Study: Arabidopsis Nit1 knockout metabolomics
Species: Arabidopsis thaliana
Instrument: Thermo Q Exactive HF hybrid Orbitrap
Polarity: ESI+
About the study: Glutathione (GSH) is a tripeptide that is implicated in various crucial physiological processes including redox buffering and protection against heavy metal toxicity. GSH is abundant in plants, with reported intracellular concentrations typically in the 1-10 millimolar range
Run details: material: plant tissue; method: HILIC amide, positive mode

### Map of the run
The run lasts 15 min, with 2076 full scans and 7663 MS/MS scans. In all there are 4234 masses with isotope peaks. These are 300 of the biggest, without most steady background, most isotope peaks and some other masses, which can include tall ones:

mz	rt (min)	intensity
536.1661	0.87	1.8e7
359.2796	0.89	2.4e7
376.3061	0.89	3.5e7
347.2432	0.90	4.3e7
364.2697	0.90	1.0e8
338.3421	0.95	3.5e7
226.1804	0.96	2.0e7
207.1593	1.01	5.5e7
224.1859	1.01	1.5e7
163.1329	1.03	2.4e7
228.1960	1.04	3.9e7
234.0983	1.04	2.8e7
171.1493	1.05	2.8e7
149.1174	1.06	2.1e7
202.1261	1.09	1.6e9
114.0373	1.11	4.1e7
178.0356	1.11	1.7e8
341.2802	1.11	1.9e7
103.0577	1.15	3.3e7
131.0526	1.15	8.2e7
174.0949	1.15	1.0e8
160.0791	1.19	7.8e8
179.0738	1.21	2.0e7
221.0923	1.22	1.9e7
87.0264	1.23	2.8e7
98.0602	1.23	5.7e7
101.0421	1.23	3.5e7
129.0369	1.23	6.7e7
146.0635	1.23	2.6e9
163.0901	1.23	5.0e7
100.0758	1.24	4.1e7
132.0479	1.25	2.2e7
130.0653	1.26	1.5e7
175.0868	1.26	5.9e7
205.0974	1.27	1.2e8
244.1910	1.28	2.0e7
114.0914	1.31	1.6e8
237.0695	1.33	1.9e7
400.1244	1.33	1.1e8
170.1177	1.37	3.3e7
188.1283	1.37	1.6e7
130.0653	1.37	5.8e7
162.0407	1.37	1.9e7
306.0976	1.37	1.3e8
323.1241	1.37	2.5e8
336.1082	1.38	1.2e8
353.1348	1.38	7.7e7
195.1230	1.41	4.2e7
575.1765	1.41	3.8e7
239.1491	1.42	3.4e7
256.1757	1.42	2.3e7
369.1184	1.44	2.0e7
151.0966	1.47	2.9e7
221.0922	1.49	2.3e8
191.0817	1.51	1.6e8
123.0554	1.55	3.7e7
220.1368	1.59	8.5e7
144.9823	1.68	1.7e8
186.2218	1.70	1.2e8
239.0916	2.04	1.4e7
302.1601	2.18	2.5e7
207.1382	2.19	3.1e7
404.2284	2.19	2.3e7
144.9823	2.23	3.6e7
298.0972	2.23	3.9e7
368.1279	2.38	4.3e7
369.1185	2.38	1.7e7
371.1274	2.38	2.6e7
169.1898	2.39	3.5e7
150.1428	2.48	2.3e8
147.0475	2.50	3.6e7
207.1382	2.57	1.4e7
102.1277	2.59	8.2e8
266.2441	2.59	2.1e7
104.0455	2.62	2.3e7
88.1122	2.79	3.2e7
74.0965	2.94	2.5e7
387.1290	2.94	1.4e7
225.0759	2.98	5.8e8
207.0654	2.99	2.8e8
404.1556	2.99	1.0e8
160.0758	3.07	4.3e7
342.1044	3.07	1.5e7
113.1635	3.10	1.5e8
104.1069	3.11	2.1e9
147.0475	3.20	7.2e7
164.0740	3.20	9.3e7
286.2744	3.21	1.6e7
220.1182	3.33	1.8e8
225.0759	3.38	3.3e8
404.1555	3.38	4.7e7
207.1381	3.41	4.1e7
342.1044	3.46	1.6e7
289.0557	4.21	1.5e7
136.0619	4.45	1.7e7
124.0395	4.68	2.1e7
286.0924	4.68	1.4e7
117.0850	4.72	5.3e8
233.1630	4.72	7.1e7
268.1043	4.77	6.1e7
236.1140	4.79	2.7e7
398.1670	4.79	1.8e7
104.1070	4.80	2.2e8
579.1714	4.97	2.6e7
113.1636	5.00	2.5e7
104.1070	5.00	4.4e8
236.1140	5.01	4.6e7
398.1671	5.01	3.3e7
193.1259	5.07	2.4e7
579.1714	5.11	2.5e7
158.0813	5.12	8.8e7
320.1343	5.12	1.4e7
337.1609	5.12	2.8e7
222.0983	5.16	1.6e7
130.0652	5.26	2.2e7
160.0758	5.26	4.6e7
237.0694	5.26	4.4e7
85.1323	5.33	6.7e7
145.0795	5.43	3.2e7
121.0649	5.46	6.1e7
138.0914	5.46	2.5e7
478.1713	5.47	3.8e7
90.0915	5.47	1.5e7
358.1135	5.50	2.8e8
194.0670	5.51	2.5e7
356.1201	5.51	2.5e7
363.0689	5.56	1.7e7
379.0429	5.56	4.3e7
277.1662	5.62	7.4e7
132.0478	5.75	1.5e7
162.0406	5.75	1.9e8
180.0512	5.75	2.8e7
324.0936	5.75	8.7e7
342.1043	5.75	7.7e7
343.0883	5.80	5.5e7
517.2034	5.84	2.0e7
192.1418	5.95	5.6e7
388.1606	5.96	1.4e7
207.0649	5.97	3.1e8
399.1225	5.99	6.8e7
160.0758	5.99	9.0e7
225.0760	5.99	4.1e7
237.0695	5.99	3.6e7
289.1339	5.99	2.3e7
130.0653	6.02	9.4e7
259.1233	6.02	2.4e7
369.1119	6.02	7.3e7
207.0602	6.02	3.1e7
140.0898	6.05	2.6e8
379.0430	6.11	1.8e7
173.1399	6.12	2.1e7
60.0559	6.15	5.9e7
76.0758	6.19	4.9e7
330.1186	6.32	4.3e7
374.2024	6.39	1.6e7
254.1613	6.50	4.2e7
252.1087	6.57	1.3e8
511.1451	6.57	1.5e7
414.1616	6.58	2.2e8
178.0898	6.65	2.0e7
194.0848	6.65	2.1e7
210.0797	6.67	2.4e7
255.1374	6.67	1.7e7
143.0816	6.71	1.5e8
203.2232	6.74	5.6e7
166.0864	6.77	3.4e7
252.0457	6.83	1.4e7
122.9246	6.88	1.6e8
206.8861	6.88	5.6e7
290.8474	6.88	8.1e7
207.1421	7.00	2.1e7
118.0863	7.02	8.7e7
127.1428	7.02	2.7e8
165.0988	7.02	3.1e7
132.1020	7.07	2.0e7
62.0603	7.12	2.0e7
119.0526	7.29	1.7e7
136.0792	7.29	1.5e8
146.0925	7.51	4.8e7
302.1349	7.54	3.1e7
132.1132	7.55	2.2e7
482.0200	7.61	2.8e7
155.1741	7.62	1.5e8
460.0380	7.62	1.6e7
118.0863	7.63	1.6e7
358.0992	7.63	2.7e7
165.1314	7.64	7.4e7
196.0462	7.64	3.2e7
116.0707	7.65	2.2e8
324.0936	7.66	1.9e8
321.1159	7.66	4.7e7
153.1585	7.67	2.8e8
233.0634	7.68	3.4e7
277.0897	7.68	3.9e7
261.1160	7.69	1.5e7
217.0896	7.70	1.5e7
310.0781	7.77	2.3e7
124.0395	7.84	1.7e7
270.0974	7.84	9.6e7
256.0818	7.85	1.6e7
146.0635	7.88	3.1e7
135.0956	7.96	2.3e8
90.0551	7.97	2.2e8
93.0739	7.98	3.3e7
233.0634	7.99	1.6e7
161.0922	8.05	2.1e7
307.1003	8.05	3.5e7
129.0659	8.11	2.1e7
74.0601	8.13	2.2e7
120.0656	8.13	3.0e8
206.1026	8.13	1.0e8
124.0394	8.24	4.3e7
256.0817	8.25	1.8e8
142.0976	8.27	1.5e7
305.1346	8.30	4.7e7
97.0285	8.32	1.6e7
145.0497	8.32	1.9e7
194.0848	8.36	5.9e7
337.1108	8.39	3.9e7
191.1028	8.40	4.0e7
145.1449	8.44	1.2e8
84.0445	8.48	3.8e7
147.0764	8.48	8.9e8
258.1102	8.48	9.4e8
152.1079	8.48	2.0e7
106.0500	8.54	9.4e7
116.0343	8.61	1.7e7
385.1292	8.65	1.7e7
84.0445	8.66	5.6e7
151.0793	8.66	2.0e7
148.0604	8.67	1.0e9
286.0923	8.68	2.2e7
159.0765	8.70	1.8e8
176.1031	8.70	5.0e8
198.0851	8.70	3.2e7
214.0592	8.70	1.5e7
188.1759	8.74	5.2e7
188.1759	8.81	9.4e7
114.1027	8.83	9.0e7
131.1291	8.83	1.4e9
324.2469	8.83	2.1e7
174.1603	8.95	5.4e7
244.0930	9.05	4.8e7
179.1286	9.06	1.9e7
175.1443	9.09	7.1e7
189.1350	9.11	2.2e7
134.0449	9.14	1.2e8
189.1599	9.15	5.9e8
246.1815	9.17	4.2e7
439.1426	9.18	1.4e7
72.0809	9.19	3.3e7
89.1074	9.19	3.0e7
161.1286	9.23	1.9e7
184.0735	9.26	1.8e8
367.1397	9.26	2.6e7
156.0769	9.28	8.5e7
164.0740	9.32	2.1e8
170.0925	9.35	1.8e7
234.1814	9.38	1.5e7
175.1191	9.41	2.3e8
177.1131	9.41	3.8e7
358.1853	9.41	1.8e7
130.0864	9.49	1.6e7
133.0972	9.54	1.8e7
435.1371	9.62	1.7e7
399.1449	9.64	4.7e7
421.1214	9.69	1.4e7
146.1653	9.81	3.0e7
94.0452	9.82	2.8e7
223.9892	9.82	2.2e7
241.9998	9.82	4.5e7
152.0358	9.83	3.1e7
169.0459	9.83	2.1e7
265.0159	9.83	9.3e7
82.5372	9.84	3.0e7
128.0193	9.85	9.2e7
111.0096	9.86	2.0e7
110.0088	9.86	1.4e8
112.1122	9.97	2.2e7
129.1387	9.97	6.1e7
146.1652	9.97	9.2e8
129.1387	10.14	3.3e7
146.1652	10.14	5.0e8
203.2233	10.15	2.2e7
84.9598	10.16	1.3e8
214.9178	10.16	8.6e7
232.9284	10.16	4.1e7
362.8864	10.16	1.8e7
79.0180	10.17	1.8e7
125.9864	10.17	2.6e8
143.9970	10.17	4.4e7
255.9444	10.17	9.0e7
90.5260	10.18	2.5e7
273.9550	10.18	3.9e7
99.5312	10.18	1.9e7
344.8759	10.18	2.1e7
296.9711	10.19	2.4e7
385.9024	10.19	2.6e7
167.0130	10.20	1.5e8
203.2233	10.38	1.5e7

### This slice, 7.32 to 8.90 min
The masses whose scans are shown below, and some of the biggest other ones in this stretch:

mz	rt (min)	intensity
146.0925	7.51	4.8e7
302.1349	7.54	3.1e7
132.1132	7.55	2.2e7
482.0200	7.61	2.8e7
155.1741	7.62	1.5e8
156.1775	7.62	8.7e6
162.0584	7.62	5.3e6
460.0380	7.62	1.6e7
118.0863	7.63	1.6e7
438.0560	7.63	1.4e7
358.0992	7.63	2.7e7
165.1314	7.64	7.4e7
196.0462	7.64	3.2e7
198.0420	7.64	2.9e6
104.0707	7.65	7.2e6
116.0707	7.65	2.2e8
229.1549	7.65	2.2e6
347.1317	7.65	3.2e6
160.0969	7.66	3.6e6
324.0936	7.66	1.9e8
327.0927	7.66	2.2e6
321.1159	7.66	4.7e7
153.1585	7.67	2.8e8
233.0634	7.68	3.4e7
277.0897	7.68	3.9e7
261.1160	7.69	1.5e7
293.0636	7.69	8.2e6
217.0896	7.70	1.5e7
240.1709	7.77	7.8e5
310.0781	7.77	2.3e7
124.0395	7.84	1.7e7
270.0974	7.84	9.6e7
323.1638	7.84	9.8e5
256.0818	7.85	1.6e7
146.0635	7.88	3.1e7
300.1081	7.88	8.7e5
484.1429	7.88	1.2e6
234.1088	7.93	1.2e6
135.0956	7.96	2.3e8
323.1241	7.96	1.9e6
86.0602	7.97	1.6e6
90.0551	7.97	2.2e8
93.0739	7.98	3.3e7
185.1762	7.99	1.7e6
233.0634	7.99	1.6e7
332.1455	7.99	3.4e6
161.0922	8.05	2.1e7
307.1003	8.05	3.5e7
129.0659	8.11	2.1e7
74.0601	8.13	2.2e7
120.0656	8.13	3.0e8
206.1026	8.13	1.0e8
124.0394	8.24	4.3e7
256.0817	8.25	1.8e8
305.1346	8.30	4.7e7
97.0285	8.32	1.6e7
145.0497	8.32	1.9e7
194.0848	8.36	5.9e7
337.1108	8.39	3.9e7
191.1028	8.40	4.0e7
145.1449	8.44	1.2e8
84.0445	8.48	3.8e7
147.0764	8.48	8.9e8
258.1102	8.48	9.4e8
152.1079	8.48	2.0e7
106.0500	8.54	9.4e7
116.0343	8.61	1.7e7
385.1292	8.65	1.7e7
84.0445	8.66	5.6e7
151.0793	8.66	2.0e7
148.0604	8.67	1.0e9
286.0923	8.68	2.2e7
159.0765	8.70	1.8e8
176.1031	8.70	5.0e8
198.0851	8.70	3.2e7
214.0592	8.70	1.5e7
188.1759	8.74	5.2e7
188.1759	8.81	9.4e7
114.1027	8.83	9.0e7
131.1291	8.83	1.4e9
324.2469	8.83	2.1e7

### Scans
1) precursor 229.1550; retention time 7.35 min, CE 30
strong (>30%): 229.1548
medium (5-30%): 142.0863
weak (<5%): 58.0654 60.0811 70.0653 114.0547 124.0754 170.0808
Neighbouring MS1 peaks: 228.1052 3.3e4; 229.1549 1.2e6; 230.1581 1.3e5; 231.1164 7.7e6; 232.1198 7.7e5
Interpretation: [M]+ of C11H21N2O3, probably Tmap, CC(C(=O)N1CCCC1C(=O)[O-])[N+](C)(C)C. Confidence 0.71. Class: Carboxylic acids and derivatives.
Structure candidates for C11H20N2O3 [M]+, most likely first: Tmap, CC(C(=O)N1CCCC1C(=O)[O-])[N+](C)(C)C 0.71; not listed 0.29
Assigned peaks: m/z 58.0654 C3H8N+ (loss of C8H13NO3); m/z 60.0811 C3H10N+ protonated trimethylamine; m/z 70.0653 C4H8N+ pyrrolinium (proline/pyrrolidine immonium); m/z 114.0547 C5H8NO2+ (loss of C6H13NO); m/z 124.0754 C7H10NO+ (loss of C4H11NO2); m/z 142.0863 C7H12NO2+ (loss of C4H9NO); m/z 170.0808 C8H12NO3+ (loss of C3H9N); m/z 229.1548 C11H21N2O3+ (precursor)

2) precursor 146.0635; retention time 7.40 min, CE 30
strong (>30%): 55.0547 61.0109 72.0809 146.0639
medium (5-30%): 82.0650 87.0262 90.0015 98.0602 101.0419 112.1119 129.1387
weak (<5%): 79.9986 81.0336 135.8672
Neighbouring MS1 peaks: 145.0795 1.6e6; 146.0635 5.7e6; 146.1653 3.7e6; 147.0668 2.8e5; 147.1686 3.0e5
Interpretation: Ion formula C6H12NOS+; adduct and structure open. Confidence 1.00. Class: Sulfoxides.
Assigned peaks: m/z 55.0547 C4H7+ (loss of C2H5NOS); m/z 61.0109 C2H5S+ (loss of C4H7NO); m/z 72.0809 C4H10N+ (loss of C2H2OS); m/z 81.0336 C5H5O+; m/z 82.0650 C5H8N+ (loss of CH4OS); m/z 87.0262 C4H7S+ (loss of C2H5NO); m/z 90.0015 C2H4NOS+ (loss of C4H8); m/z 98.0602 C5H8NO+ (loss of CH4S); m/z 101.0419 C5H9S+ (loss of CH3NO); m/z 146.0639 C6H12NOS+ (precursor)

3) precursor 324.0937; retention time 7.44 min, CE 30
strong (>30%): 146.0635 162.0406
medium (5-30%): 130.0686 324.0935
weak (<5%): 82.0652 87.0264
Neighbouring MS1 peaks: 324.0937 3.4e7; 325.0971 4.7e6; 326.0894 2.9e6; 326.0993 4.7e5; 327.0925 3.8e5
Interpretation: Ion formula probably C12H22NO5S2+. Confidence 0.84.
Assigned peaks: m/z 82.0652 C5H8N+; m/z 87.0264 C4H7S+; m/z 130.0686 C6H12NS+ (loss of C6H10O5S); m/z 146.0635 C6H12NOS+ (loss of C6H10O4S); m/z 162.0406 C6H12NS2+ (loss of C6H10O5); m/z 324.0935 C12H22NO5S2+ (precursor)

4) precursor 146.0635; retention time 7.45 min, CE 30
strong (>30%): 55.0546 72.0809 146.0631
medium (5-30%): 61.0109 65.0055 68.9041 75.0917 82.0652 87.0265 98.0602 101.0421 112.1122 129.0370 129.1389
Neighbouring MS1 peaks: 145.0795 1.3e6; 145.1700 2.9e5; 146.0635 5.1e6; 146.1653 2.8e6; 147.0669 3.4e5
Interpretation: Ion formula C6H12NOS+; adduct and structure open. Confidence 1.00. Class: Sulfoxides.
Assigned peaks: m/z 55.0546 C4H7+ (loss of C2H5NOS); m/z 61.0109 C2H5S+ (loss of C4H7NO); m/z 65.0055 CH5OS+ (loss of C5H7N); m/z 72.0809 C4H10N+ (loss of C2H2OS); m/z 82.0652 C5H8N+ (loss of CH4OS); m/z 87.0265 C4H7S+ (loss of C2H5NO); m/z 98.0602 C5H8NO+ (loss of CH4S); m/z 101.0421 C5H9S+ (loss of CH3NO); m/z 129.0370 C6H9OS+ (loss of NH3); m/z 146.0631 C6H12NOS+ (precursor)

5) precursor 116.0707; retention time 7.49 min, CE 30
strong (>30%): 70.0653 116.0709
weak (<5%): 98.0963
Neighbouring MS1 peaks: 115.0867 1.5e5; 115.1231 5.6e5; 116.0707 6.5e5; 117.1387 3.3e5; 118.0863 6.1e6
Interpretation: Ion formula C5H10NO2+; adduct and structure open. Confidence 1.00. Class: Carboxylic acids and derivatives. May be an in-source fragment.
Assigned peaks: m/z 70.0653 C4H8N+ (loss of CH2O2); m/z 116.0709 C5H10NO2+ (precursor)

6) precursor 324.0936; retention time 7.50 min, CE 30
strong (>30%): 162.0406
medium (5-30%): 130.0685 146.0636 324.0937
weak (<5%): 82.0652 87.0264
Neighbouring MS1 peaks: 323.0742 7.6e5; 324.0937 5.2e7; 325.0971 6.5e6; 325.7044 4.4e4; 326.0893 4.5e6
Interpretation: Ion formula probably C12H22NO5S2+. Confidence 0.84.
Assigned peaks: m/z 82.0652 C5H8N+; m/z 87.0264 C4H7S+; m/z 130.0685 C6H12NS+ (loss of C6H10O5S); m/z 146.0636 C6H12NOS+ (loss of C6H10O4S); m/z 162.0406 C6H12NS2+ (loss of C6H10O5); m/z 324.0937 C12H22NO5S2+ (precursor)

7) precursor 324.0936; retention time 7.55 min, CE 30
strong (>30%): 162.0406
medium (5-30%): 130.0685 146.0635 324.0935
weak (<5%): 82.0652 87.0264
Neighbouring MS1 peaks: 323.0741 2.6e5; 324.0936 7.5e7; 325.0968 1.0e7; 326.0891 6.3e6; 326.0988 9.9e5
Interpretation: Ion formula probably C12H22NO5S2+. Confidence 0.84.
Assigned peaks: m/z 82.0652 C5H8N+; m/z 87.0264 C4H7S+; m/z 130.0685 C6H12NS+ (loss of C6H10O5S); m/z 146.0635 C6H12NOS+ (loss of C6H10O4S); m/z 162.0406 C6H12NS2+ (loss of C6H10O5); m/z 324.0935 C12H22NO5S2+ (precursor)

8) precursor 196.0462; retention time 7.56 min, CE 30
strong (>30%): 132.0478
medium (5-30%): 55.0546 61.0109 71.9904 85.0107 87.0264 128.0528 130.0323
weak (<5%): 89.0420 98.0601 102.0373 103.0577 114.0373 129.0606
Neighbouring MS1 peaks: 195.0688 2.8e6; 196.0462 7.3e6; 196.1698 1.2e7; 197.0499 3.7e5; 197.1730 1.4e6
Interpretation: C6H14NO2S2+; most likely C6H13NO2S2 as [M+H]+. No structure assigned. Confidence 0.97.
Assigned peaks: m/z 55.0546 C4H7+ (loss of C2H7NO2S2); m/z 61.0109 C2H5S+ (loss of C4H9NO2S); m/z 71.9904 C2H2NS+; m/z 85.0107 C4H5S+; m/z 87.0264 C4H7S+ (loss of C2H7NO2S); m/z 89.0420 C4H9S+ (loss of C2H5NO2S); m/z 103.0577 C5H11S+ (loss of CH3NO2S); m/z 128.0528 C6H10NS+; m/z 130.0323 C5H8NOS+; m/z 132.0478 C5H10NOS+ (loss of CH4OS)

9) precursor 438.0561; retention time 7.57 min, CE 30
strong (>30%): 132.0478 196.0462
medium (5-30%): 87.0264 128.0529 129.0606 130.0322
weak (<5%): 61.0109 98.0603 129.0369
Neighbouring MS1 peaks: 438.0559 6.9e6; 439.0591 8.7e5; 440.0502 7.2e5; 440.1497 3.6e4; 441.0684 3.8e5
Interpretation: Neutral formula C12H23NO10S3 ([M+H]+); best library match Glucoraphanin, SMILES CS(=O)CCCCC(=NOS(=O)(=O)O)SC1OC(CO)C(O)C(O)C1O. Belongs to Organooxygen compounds.
Assigned peaks: m/z 61.0109 C2H5S+; m/z 87.0264 C4H7S+; m/z 98.0603 C5H8NO+; m/z 128.0529 C6H10NS+; m/z 129.0369 C6H9OS+; m/z 130.0322 C5H8NOS+; m/z 132.0478 C5H10NOS+

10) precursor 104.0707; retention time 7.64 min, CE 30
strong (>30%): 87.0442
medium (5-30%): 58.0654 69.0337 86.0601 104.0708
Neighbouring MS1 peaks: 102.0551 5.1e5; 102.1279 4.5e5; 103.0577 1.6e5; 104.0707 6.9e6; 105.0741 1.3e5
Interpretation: [M+H]+ of C4H9NO2, probably gamma-Aminobutyric acid, NCCCC(=O)O. Confidence 0.75.
Structure candidates for C4H9NO2 [M+H]+, most likely first: gamma-Aminobutyric acid, NCCCC(=O)O 0.75; not listed 0.25
Assigned peaks: m/z 58.0654 C3H8N+ (loss of CH2O2); m/z 69.0337 C4H5O+ (loss of H2O + NH3); m/z 86.0601 C4H8NO+ (loss of H2O); m/z 87.0442 C4H7O2+ (loss of NH3); m/z 104.0708 C4H10NO2+ (precursor)

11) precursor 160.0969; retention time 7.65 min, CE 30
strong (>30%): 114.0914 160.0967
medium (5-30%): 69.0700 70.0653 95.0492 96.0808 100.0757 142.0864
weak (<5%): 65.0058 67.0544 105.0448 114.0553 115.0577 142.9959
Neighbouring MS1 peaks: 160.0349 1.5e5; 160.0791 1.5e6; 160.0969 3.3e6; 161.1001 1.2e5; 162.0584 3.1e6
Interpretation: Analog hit: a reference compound | CC(NC(C(=O)O)C(C)O)C(=O)O | [M+H]+ | delta -31.9898 | -O2. Likely C7H13NO3, observed as [M+H]+. The formula is firmer than the structure.
Assigned peaks: m/z 70.0653 C4H8N+ (loss of C3H6O3); m/z 96.0808 C6H10N+ (loss of CH2O2 + H2O); m/z 100.0757 C5H10NO+ (loss of C2H4O2); m/z 114.0914 C6H12NO+ (loss of CH2O2); m/z 142.0864 C7H12NO2+ (loss of H2O); m/z 160.0967 C7H14NO3+ (precursor)

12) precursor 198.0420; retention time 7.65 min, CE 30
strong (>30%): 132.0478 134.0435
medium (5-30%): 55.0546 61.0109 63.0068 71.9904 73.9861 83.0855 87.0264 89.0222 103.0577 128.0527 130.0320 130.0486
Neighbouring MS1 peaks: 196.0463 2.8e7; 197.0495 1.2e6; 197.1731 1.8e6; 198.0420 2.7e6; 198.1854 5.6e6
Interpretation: Fragments with one fitting formula: 55.0546 C4H7+. The spectrum may be mixed.

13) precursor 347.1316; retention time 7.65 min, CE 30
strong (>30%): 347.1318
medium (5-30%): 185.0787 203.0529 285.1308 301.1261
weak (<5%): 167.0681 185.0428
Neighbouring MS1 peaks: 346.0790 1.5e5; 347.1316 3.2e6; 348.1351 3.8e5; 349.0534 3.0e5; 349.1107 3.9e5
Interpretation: C13H24NaO9+; most likely C13H24O9 as [M+Na]+. No structure assigned. Confidence 0.98.
Structure candidates for C13H24O9 [M+Na]+, most likely first: O=C(O)C(O)CCCCCOC1OC(CO)C(O)C(O)C1O (in silico) 0.11; not listed 0.89
Assigned peaks: m/z 167.0681 C7H12NaO3+ (loss of C6H12O6); m/z 185.0428 C6H10NaO5+ (loss of C7H14O4); m/z 185.0787 C7H14NaO4+ (loss of C6H10O5); m/z 203.0529 C6H12NaO6+ (loss of C7H12O3); m/z 285.1308 C12H22NaO6+ (loss of CH2O3); m/z 301.1261 C12H22NaO7+ (loss of CH2O2); m/z 347.1318 C13H24NaO9+ (precursor)

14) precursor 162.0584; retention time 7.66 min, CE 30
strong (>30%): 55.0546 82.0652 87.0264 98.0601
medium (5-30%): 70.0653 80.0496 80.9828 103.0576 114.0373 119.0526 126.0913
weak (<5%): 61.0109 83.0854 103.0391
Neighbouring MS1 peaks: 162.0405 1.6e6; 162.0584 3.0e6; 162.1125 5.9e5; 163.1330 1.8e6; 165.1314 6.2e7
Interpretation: C6H12NO2S+; most likely C6H11NO2S as [M+H]+. No structure assigned. Confidence 0.76.
Assigned peaks: m/z 55.0546 C4H7+ (loss of C2H5NO2S); m/z 61.0109 C2H5S+ (loss of C4H7NO2); m/z 70.0653 C4H8N+ (loss of C2H4O2S); m/z 80.0496 C5H6N+; m/z 82.0652 C5H8N+ (loss of CH4O2S); m/z 83.0854 C6H11+ (loss of HNO2S); m/z 87.0264 C4H7S+ (loss of C2H5NO2); m/z 98.0601 C5H8NO+ (loss of CH4OS); m/z 103.0576 C5H11S+ (loss of CHNO2); m/z 114.0373 C5H8NS+ (loss of CH4O2); m/z 119.0526 C5H11OS+ (loss of HNCO)

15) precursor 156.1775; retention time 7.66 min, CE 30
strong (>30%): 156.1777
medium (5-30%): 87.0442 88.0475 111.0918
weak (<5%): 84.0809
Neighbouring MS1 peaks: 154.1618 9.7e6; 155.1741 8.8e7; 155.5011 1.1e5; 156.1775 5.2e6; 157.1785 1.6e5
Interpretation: No annotation.

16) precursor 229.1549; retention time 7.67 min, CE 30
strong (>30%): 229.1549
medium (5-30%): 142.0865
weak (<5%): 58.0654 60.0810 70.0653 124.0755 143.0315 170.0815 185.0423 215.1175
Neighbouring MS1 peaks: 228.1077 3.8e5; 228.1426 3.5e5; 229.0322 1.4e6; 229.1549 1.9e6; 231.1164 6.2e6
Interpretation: [M]+ of C11H21N2O3; best candidate, uncertain: Tmap, CC(C(=O)N1CCCC1C(=O)[O-])[N+](C)(C)C. Confidence 0.69. Class: Carboxylic acids and derivatives.
Structure candidates for C11H20N2O3 [M]+, most likely first: Tmap, CC(C(=O)N1CCCC1C(=O)[O-])[N+](C)(C)C 0.69; not listed 0.31
Assigned peaks: m/z 58.0654 C3H8N+ (loss of C8H13NO3); m/z 60.0810 C3H10N+ (loss of C8H11NO3); m/z 70.0653 C4H8N+ (loss of C7H13NO3); m/z 124.0755 C7H10NO+ (loss of C4H11NO2); m/z 142.0865 C7H12NO2+ (loss of C4H9NO); m/z 170.0815 C8H12NO3+ (loss of C3H9N); m/z 229.1549 C11H21N2O3+ (precursor)

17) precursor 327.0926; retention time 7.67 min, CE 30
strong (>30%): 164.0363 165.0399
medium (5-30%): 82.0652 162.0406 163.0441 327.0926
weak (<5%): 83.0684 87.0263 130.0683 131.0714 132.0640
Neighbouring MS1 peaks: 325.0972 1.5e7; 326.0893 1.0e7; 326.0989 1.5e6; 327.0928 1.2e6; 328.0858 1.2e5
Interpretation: Losses from the precursor: C6H10O5 to 165.0399. Fragments with one fitting formula: 82.0652 C5H8N+.

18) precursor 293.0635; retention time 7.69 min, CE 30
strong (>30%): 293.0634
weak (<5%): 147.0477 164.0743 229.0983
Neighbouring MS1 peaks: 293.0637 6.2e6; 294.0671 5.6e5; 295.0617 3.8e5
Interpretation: Ion formula C9H18KO8+; adduct and structure open. Another ion of the same compound would help confirm this.

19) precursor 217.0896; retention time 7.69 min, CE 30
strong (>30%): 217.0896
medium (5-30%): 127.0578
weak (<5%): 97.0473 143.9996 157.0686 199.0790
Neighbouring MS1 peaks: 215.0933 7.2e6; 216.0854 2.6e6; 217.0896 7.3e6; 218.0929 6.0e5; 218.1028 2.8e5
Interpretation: Losses from the precursor: H2O to 199.0790, C2H4O2 to 157.0686. Formula candidates: C10H17O3S+ 0.84. If C10H17O3S+: assigned product ions: 199.0790 C10H15O2S+, 157.0686 C8H13OS+, 127.0578 C7H11S+.

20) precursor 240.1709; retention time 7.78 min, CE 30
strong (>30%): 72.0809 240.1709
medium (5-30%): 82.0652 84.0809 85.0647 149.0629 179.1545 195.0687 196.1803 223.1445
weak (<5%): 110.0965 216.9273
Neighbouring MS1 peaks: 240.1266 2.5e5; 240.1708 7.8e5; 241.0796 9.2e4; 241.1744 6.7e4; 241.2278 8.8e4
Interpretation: C12H22N3O2+; most likely C12H21N3O2 as [M+H]+. No structure assigned. Confidence 0.97. Class: Pyrroles.
Structure candidates for C12H21N3O2 [M+H]+, most likely first: NCCCCNCCCn1cccc1C(=O)O (in silico) 0.14; not listed 0.86
Assigned peaks: m/z 72.0809 C4H10N+ (loss of C8H12N2O2); m/z 82.0652 C5H8N+ (loss of C7H14N2O2); m/z 84.0809 C5H10N+ (loss of C7H12N2O2); m/z 85.0647 C5H9O+ (loss of C7H13N3O); m/z 110.0965 C7H12N+ (loss of C5H10N2O2); m/z 179.1545 C11H19N2+ (loss of CH3NO2); m/z 196.1803 C11H22N3+ (loss of CO2); m/z 223.1445 C12H19N2O2+ (loss of NH3); m/z 240.1709 C12H22N3O2+ (precursor)

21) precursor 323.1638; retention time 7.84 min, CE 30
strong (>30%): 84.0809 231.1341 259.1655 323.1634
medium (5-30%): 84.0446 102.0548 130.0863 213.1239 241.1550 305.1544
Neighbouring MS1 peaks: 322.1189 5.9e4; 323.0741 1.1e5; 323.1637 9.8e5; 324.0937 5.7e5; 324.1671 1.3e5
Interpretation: Ion formula probably C13H27N2O5S+. Confidence 0.81. Class: Carboxylic acids and derivatives.
Assigned peaks: m/z 84.0446 C4H6NO+; m/z 84.0809 C5H10N+; m/z 102.0548 C4H8NO2+; m/z 130.0863 C6H12NO2+ (loss of C7H15NO3S); m/z 213.1239 C10H17N2O3+; m/z 231.1341 C10H19N2O4+ (loss of C3H8OS); m/z 241.1550 C12H21N2O3+; m/z 259.1655 C12H23N2O4+ (loss of CH4OS); m/z 323.1634 C13H27N2O5S+ (precursor)

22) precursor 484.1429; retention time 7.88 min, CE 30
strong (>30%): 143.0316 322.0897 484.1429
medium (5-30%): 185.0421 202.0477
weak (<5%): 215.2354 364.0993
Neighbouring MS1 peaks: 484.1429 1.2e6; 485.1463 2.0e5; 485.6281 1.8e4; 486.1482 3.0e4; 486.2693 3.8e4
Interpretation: C19H27NNaO12+; most likely C19H27NO12 as [M+Na]+. No structure assigned. Confidence 0.99.
Assigned peaks: m/z 143.0316 C4H8NaO4+; m/z 185.0421 C6H10NaO5+; m/z 202.0477 C9H9NNaO3+; m/z 322.0897 C13H17NNaO7+ (loss of C6H10O5); m/z 484.1429 C19H27NNaO12+ (precursor)

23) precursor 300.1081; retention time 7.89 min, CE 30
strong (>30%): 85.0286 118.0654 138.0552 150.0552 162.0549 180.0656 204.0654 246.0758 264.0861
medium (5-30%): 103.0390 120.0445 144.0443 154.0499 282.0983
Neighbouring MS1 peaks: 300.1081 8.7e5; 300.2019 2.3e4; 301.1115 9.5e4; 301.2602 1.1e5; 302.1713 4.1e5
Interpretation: Tentative: N-(4-carboxyphenyl)hexopyranosylamine (C13H17NO7, [M+H]+), O=C(O)c1ccc(NC2OC(CO)C(O)C(O)C2O)cc1, or a close isomer. Belongs to Benzenoids / Benzene and substituted derivatives.
Assigned peaks: m/z 85.0286 C4H5O2+; m/z 118.0654 C8H8N+ (loss of C5H10O7); m/z 120.0445 C7H6NO+ (loss of C6H12O6); m/z 138.0552 C7H8NO2+ (loss of C6H10O5); m/z 144.0443 C9H6NO+; m/z 150.0552 C8H8NO2+ (loss of C5H10O5); m/z 162.0549 C9H8NO2+ (loss of C4H10O5); m/z 180.0656 C9H10NO3+ (loss of C4H8O4); m/z 204.0654 C11H10NO3+; m/z 246.0758 C13H12NO4+ (loss of 3 H2O)

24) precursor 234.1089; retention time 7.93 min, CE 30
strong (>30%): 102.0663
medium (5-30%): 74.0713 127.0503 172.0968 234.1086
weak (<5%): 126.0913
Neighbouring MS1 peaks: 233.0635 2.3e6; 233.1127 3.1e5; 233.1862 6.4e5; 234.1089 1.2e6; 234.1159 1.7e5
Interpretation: C8H16N3O5+; most likely C8H15N3O5 as [M+H]+. No structure assigned. Confidence 0.92.
Assigned peaks: m/z 102.0663 C3H8N3O+ (loss of C5H8O4); m/z 127.0503 C5H7N2O2+ (loss of C3H9NO3); m/z 234.1086 C8H16N3O5+ (precursor)

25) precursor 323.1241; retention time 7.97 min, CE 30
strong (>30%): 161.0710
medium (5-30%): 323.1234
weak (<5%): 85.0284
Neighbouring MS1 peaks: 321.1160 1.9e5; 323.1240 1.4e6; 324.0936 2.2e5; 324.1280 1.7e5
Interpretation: Ion formula C15H19N2O6+; adduct and structure open. Confidence 0.98.
Assigned peaks: m/z 161.0710 C9H9N2O+ (loss of C6H10O5); m/z 323.1234 C15H19N2O6+ (precursor)

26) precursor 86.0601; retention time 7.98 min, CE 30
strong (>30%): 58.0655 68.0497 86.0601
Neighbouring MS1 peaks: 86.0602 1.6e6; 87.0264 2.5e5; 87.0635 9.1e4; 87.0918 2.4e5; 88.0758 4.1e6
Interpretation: Ion formula C4H8NO+; adduct and structure open. May be an in-source fragment. Confidence 1.00.
Assigned peaks: m/z 58.0655 C3H8N+ (loss of CO); m/z 68.0497 C4H6N+ (loss of H2O); m/z 86.0601 C4H8NO+ (precursor)

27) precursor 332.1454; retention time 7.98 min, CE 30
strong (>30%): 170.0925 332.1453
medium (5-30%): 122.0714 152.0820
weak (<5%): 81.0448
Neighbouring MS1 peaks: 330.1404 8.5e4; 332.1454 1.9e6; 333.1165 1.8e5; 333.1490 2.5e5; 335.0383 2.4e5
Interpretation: C13H22N3O7+; most likely C13H21N3O7 as [M+H]+. No structure assigned. Confidence 0.76.
Assigned peaks: m/z 81.0448 C4H5N2+; m/z 122.0714 C6H8N3+; m/z 152.0820 C7H10N3O+ (loss of C6H12O6); m/z 170.0925 C7H12N3O2+ (loss of C6H10O5); m/z 332.1453 C13H22N3O7+ (precursor)

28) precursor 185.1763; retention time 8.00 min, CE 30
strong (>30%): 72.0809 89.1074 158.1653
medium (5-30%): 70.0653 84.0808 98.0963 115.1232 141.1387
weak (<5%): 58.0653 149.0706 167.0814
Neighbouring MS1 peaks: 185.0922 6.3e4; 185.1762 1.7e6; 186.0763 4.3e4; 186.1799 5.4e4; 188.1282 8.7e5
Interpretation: C9H21N4+; most likely C9H20N4 as [M+H]+. No structure assigned. Confidence 0.89. Class: Organonitrogen compounds.
Assigned peaks: m/z 70.0653 C4H8N+ (loss of C5H13N3); m/z 72.0809 C4H10N+ (loss of C5H11N3); m/z 84.0808 C5H10N+ (loss of C4H11N3); m/z 89.1074 C4H13N2+ (loss of C5H8N2); m/z 98.0963 C6H12N+ (loss of C3H9N3); m/z 115.1232 C6H15N2+ (loss of C3H6N2); m/z 141.1387 C8H17N2+ (loss of CH4N2); m/z 158.1653 C8H20N3+ (loss of HCN)

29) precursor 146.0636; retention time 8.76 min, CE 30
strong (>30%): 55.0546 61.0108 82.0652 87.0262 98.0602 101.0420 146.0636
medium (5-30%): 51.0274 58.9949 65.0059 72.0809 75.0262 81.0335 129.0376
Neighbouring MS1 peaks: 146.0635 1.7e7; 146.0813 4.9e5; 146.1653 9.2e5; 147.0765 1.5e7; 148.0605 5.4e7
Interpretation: Ion formula C6H12NOS+; adduct and structure open. Confidence 1.00. Class: Sulfoxides.
Assigned peaks: m/z 55.0546 C4H7+ (loss of C2H5NOS); m/z 58.9949 C2H3S+ (loss of C4H9NO); m/z 61.0108 C2H5S+ (loss of C4H7NO); m/z 65.0059 CH5OS+ (loss of C5H7N); m/z 72.0809 C4H10N+ (loss of C2H2OS); m/z 75.0262 C3H7S+ (loss of C3H5NO); m/z 81.0335 C5H5O+; m/z 82.0652 C5H8N+ (loss of CH4OS); m/z 87.0262 C4H7S+ (loss of C2H5NO); m/z 98.0602 C5H8NO+ (loss of CH4S); m/z 101.0420 C5H9S+ (loss of CH3NO); m/z 129.0376 C6H9OS+ (loss of NH3); m/z 146.0636 C6H12NOS+ (precursor)

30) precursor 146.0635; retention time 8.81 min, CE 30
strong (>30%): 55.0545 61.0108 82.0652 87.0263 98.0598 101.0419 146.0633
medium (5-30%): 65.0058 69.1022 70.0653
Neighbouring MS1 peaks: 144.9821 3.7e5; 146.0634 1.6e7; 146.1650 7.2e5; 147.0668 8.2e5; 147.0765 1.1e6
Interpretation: Ion formula C6H12NOS+; adduct and structure open. Confidence 1.00. Class: Sulfoxides.
Assigned peaks: m/z 55.0545 C4H7+ (loss of C2H5NOS); m/z 61.0108 C2H5S+ (loss of C4H7NO); m/z 65.0058 CH5OS+ (loss of C5H7N); m/z 70.0653 C4H8N+ (loss of C2H4OS); m/z 82.0652 C5H8N+ (loss of CH4OS); m/z 87.0263 C4H7S+ (loss of C2H5NO); m/z 98.0598 C5H8NO+ (loss of CH4S); m/z 101.0419 C5H9S+ (loss of CH3NO); m/z 146.0633 C6H12NOS+ (precursor)

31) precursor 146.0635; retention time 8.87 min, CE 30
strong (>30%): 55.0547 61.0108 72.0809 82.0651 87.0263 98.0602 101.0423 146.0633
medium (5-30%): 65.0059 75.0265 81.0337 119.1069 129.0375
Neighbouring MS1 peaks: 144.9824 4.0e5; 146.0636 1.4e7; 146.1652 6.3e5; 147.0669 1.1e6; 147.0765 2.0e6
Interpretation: Ion formula C6H12NOS+; adduct and structure open. Confidence 1.00. Class: Sulfoxides.
Assigned peaks: m/z 55.0547 C4H7+ (loss of C2H5NOS); m/z 61.0108 C2H5S+ (loss of C4H7NO); m/z 65.0059 CH5OS+ (loss of C5H7N); m/z 72.0809 C4H10N+ (loss of C2H2OS); m/z 75.0265 C3H7S+ (loss of C3H5NO); m/z 81.0337 C5H5O+; m/z 82.0651 C5H8N+ (loss of CH4OS); m/z 87.0263 C4H7S+ (loss of C2H5NO); m/z 98.0602 C5H8NO+ (loss of CH4S); m/z 101.0423 C5H9S+ (loss of CH3NO); m/z 129.0375 C6H9OS+ (loss of NH3); m/z 146.0633 C6H12NOS+ (precursor)

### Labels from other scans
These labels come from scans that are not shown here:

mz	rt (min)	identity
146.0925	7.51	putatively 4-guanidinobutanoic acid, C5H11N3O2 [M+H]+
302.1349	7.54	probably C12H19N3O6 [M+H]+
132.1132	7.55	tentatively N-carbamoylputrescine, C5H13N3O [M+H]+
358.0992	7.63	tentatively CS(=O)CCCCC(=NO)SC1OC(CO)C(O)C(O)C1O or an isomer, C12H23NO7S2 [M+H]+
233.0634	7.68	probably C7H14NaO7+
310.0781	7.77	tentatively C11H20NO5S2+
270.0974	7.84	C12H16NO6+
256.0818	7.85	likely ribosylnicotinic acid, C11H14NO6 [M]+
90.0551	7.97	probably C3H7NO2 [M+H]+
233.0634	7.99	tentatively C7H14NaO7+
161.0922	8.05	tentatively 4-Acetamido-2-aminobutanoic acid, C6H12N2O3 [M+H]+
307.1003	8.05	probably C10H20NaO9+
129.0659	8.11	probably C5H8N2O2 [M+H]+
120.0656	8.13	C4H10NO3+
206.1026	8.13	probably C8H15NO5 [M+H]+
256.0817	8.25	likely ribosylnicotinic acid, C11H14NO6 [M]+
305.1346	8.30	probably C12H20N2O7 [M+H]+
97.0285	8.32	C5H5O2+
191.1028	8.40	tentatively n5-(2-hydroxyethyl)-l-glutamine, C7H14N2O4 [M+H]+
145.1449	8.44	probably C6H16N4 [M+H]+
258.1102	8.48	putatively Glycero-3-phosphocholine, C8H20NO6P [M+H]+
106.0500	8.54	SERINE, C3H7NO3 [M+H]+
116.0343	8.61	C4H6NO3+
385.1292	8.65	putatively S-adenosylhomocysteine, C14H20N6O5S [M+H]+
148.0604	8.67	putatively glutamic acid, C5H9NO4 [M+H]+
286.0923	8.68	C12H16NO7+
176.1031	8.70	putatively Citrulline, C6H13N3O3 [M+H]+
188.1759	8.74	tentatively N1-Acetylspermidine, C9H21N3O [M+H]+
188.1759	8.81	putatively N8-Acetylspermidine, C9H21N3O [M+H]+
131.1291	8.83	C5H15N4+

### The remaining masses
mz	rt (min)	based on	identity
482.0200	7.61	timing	probably [M+2Na-H]+ of the molecule that gives 438.0560 (putatively Glucoraphanin)
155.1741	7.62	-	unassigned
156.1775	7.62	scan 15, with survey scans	probably an isotope peak of 155.1741
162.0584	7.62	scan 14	probably C6H11NO2S [M+H]+
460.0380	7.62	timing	probably [M+Na]+ of the molecule that gives 438.0560 (putatively Glucoraphanin)
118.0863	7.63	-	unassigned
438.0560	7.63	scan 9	putatively Glucoraphanin, C12H23NO10S3 [M+H]+
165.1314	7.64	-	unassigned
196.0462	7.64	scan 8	probably C6H13NO2S2 [M+H]+
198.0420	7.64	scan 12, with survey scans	probably an isotope peak of 196.0462
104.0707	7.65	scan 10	likely gamma-Aminobutyric acid, C4H9NO2 [M+H]+
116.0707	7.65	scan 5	C5H10NO2+
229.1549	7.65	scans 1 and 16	likely Tmap, C11H21N2O3 [M]+
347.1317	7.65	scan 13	probably C13H24O9 [M+Na]+
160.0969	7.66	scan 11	probably C7H13NO3 [M+H]+
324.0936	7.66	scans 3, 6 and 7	tentatively C12H22NO5S2+
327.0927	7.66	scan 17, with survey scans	probably an isotope peak of 324.0936
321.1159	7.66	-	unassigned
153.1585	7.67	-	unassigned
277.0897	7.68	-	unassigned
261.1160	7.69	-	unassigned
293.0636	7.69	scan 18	probably C9H18KO8+
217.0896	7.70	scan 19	unassigned
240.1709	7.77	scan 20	probably C12H21N3O2 [M+H]+
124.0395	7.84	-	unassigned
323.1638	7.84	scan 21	tentatively C13H27N2O5S+
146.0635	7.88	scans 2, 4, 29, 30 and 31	C6H12NOS+
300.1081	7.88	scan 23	tentatively N-(4-carboxyphenyl)hexopyranosylamine or an isomer, C13H17NO7 [M+H]+
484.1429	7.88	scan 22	probably C19H27NO12 [M+Na]+
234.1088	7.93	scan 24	probably C8H15N3O5 [M+H]+
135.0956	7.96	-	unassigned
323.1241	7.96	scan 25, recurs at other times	C15H19N2O6+ (perhaps background, or a peak's tail)
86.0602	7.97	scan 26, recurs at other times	C4H8NO+ (perhaps background, or a peak's tail)
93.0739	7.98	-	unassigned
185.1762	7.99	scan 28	probably C9H20N4 [M+H]+
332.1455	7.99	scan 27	probably C13H21N3O7 [M+H]+
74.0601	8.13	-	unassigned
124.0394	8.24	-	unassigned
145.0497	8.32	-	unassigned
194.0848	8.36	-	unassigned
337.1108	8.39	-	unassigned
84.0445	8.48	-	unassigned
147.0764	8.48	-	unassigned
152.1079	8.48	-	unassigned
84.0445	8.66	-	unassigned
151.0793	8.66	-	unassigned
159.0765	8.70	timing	probably [M+H-NH3]+ of the molecule that gives 176.1031 (putatively Citrulline)
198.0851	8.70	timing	probably [M+Na]+ of the molecule that gives 176.1031 (putatively Citrulline)
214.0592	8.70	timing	probably [M+K]+ of the molecule that gives 176.1031 (putatively Citrulline)
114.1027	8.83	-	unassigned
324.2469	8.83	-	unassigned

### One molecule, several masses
- At 7.63 min, 3 masses probably come from one molecule, putatively Glucoraphanin (C12H23NO10S3): 438.0560 [M+H]+, 460.0380 [M+Na]+ and 482.0200 [M+2Na-H]+.
- At 8.70 min, 4 masses probably come from one molecule, putatively Citrulline (C6H13N3O3): 176.1031 [M+H]+, 198.0851 [M+Na]+, 214.0592 [M+K]+ and 159.0765 [M+H-NH3]+.